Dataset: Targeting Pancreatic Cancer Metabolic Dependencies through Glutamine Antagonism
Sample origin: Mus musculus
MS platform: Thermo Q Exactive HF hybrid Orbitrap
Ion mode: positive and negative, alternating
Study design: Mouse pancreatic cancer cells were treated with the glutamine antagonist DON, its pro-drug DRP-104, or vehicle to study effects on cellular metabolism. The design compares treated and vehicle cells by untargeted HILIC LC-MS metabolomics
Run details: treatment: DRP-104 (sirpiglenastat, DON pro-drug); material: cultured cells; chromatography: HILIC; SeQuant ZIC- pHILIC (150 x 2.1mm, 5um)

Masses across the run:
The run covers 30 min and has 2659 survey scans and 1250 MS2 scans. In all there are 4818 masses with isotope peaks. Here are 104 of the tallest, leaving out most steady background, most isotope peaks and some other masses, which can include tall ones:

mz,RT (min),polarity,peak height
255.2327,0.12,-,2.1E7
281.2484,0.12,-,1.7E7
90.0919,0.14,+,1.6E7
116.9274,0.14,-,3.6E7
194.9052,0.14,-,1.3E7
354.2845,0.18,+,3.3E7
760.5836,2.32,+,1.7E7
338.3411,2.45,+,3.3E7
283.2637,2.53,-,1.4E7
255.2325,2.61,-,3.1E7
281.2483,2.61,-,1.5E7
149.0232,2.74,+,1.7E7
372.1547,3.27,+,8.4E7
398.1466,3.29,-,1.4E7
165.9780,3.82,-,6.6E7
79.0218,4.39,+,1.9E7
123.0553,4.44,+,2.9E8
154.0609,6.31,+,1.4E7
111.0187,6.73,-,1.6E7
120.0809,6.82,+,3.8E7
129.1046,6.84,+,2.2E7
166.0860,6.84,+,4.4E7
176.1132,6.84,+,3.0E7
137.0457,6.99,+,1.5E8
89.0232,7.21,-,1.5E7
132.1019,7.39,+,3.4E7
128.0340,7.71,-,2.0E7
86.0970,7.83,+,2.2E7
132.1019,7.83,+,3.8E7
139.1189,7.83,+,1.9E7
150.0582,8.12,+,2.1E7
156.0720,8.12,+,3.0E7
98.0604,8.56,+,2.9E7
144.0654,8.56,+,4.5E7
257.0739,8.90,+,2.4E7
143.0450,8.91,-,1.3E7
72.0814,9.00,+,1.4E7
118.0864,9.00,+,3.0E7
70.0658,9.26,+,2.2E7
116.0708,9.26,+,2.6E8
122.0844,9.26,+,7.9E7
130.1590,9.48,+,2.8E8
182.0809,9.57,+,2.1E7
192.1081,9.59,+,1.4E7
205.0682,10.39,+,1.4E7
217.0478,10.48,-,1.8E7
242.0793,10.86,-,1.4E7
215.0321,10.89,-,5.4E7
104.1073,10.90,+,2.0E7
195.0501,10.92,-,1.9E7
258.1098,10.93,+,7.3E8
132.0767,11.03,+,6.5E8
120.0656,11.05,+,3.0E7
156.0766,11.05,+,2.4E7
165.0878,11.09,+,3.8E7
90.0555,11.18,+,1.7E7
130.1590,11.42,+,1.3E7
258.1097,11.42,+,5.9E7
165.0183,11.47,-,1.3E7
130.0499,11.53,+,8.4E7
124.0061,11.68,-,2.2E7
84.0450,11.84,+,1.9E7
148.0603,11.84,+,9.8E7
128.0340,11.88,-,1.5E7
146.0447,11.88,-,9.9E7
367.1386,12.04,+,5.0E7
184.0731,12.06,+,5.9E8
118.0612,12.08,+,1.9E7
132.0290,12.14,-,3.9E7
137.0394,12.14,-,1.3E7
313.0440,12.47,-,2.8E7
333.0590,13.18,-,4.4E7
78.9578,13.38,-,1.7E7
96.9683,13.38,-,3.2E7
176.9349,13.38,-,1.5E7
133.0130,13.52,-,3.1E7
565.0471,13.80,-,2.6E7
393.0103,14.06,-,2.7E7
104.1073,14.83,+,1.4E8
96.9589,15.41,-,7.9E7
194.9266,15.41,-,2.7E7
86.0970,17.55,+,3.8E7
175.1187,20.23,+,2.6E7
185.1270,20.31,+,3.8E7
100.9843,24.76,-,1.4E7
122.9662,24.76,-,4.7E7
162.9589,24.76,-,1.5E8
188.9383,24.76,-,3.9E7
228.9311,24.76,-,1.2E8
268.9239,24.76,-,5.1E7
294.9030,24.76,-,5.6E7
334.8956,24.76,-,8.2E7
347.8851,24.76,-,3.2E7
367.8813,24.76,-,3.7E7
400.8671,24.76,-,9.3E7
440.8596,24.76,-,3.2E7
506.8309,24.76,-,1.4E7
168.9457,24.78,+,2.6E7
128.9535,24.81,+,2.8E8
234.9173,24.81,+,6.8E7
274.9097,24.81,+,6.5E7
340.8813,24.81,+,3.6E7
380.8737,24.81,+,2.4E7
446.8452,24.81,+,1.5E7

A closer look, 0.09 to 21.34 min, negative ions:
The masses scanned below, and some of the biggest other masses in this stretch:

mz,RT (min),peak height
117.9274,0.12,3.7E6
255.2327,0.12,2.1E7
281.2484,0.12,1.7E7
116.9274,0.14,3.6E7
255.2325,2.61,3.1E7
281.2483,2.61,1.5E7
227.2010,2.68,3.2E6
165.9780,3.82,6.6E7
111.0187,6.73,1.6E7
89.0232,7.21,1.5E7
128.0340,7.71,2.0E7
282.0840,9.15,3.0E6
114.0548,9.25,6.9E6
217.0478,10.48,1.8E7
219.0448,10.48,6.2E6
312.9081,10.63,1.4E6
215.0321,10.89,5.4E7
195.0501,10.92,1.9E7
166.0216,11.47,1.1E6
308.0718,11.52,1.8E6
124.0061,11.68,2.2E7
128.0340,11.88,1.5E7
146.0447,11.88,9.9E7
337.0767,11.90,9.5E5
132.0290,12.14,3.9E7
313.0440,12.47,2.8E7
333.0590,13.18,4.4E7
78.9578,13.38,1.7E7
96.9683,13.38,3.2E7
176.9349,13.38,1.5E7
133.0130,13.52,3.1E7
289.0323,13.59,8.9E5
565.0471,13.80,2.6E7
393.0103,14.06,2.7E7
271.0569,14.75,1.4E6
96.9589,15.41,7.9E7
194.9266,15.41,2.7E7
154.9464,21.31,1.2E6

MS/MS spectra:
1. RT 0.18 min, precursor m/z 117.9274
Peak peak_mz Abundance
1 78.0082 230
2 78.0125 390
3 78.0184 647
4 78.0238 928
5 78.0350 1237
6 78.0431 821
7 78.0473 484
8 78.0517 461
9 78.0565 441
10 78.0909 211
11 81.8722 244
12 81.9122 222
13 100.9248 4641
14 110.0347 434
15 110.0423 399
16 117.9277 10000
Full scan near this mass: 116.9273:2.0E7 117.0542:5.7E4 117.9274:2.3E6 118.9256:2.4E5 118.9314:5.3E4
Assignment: Unassigned.

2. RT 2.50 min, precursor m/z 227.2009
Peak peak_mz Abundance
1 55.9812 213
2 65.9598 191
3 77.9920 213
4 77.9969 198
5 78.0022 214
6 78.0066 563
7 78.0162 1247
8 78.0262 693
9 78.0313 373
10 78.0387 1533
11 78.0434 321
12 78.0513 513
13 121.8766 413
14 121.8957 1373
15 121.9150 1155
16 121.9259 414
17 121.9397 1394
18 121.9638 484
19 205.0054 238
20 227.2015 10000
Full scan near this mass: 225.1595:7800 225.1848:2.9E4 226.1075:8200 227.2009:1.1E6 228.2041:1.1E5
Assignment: Tentative composition C14H27O2-.

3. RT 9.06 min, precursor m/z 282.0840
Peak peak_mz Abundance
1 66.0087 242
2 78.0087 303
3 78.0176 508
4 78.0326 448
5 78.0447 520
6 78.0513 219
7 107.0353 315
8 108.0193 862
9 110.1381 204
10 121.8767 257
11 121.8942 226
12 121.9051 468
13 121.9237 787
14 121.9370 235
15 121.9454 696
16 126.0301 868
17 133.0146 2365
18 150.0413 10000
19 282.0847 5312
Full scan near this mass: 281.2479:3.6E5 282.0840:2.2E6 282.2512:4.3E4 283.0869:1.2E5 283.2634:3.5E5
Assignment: Likely formula C10H13N5O5 ([M-H]-, ion C10H12N5O5-). A better scan would help confirm this. Estimated probability 0.93.
Fragment ions: 133.0146 C4H5O5-; 150.0413 C4H8NO5-; 282.0847 C10H12N5O5- (precursor)
Possible structures for C10H13N5O5 [M-H]- (probability): Guanosine, Nc1nc2c(ncn2C2OC(CO)C(O)C2O)c(=O)[nH]1 25%; Nc1nc2c(cnn2C2OC(CO)C(O)C2O)c(=O)[nH]1 7%; Crotonoside, Nc1nc(O)nc2c1ncn2C1OC(CO)C(O)C1O 7%; Nc1nc2c(ncn2CC2OC(O)C(O)C2O)c(=O)[nH]1 5%; Nc1nc2nn(C3OC(CO)C(O)C3O)cc2c(=O)[nH]1 5%; not listed 51%

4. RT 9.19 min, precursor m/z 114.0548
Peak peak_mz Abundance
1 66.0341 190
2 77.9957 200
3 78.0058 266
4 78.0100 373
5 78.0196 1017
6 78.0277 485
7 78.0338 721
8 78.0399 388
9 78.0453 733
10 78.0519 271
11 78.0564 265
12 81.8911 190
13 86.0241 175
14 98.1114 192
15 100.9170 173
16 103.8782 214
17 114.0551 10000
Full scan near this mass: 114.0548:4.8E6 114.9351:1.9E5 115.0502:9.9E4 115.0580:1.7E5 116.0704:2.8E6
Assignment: Precursor loses C2H4 to 86.0241, 2 H2O to 78.0338.

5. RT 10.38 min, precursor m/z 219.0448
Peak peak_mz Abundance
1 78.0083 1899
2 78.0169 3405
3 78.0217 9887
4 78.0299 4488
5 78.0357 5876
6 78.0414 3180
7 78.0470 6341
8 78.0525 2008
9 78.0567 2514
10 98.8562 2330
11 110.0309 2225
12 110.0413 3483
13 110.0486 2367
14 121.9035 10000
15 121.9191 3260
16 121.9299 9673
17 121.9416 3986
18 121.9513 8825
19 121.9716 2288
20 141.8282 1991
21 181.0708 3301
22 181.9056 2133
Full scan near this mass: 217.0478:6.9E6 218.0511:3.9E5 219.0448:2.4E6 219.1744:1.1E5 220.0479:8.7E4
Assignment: No annotation.

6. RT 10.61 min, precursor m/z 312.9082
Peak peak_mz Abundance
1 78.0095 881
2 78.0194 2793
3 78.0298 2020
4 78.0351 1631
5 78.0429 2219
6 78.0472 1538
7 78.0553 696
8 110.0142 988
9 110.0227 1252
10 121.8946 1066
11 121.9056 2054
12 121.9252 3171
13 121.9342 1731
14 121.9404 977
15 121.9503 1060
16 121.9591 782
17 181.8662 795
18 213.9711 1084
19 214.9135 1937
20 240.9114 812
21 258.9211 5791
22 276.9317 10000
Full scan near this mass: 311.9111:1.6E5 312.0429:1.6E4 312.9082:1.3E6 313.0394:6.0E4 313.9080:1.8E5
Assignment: Reads as inorganic or metal-containing ion. Estimated probability 0.65.

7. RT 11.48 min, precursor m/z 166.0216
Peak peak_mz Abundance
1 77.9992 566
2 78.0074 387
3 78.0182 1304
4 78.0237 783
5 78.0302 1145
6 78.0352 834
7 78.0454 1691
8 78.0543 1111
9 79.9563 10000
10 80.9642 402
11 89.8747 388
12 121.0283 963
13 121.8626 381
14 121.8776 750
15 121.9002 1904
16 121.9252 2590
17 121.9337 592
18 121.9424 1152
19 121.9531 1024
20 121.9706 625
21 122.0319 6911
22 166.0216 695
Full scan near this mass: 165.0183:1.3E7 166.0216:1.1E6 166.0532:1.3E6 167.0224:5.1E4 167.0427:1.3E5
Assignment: Precursor loses CO2 to 122.0319. The spectrum may be mixed.

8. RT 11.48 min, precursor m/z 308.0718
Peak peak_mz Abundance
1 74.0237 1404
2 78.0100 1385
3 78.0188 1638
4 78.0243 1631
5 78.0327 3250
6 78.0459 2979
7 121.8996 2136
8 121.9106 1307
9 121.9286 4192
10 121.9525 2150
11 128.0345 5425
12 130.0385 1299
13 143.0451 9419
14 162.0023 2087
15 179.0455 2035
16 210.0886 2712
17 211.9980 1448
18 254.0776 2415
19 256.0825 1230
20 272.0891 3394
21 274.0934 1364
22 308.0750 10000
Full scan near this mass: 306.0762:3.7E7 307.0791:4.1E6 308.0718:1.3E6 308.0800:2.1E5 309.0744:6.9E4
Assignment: Unknown.

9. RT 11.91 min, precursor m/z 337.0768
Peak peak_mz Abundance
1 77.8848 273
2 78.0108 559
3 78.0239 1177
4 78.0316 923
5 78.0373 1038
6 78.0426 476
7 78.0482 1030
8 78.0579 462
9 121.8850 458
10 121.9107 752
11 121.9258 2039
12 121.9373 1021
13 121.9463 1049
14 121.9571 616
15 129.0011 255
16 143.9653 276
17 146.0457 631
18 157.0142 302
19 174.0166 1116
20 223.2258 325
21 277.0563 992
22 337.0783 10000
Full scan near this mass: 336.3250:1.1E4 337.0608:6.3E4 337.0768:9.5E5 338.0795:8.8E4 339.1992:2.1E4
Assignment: Tentative composition C12H17O11-.

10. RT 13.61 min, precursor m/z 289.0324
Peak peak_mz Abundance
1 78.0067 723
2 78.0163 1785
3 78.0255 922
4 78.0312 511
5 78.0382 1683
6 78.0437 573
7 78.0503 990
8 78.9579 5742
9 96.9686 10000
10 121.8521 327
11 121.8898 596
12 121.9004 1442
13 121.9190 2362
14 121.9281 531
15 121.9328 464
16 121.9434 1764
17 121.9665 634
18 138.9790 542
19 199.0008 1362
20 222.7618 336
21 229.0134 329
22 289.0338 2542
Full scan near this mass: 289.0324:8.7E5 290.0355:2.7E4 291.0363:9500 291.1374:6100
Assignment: Tentative composition C7H14O10P-. A better scan would help confirm this.

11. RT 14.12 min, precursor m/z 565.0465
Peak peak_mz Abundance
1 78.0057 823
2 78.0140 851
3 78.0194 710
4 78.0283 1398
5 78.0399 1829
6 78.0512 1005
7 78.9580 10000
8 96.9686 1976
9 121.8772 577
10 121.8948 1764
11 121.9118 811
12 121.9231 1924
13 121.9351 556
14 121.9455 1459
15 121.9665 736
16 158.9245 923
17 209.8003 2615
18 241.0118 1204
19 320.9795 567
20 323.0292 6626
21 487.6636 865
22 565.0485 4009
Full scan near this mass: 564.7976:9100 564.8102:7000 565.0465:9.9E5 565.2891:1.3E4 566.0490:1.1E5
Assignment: Ion formula C15H23N2O17P2-; adduct and structure open. A better scan would help confirm this.

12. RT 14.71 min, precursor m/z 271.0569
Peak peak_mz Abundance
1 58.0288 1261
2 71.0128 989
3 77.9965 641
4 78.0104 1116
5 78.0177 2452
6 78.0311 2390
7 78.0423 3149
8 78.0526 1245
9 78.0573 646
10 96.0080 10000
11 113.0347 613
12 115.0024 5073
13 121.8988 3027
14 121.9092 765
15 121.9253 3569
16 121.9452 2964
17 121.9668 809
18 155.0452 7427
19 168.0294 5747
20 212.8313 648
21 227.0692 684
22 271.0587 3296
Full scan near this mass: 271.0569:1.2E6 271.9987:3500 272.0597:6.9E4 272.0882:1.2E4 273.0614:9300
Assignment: Tentative composition C10H11N2O7-.

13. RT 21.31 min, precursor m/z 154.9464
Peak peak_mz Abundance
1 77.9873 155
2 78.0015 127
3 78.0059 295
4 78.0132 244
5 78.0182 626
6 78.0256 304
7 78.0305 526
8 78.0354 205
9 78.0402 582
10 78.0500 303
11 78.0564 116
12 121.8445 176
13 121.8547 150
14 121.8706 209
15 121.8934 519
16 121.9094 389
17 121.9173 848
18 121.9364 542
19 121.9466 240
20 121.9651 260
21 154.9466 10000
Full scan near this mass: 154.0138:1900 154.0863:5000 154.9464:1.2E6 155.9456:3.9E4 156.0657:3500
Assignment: No annotation.

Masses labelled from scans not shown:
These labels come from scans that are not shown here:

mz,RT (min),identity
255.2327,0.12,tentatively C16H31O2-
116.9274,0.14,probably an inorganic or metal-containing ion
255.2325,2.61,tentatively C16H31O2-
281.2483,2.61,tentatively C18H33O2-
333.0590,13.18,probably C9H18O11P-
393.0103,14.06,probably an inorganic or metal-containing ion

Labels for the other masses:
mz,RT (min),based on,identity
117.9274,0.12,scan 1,unlabelled
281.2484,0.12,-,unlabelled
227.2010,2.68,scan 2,tentatively C14H27O2-
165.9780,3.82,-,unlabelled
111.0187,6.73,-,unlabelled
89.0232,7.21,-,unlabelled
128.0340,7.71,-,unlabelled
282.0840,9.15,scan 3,probably C10H13N5O5 [M-H]-
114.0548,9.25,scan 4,unlabelled
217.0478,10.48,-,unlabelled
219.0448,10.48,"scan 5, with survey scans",probably an isotope peak of 217.0478
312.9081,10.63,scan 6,probably an inorganic or metal-containing ion
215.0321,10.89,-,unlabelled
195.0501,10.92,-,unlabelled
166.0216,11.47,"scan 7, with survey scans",probably an isotope peak of 165.0183
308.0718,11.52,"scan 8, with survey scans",probably an isotope peak of 306.0762
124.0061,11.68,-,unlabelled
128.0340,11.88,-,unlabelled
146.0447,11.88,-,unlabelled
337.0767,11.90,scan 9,tentatively C12H17O11-
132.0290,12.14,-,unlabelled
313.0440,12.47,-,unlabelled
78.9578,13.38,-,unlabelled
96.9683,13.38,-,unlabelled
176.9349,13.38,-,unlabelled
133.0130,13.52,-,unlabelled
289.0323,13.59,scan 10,tentatively C7H14O10P-
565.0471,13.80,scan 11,probably C15H23N2O17P2-
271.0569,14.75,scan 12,tentatively C10H11N2O7-
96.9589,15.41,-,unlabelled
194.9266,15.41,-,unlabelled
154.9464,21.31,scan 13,unlabelled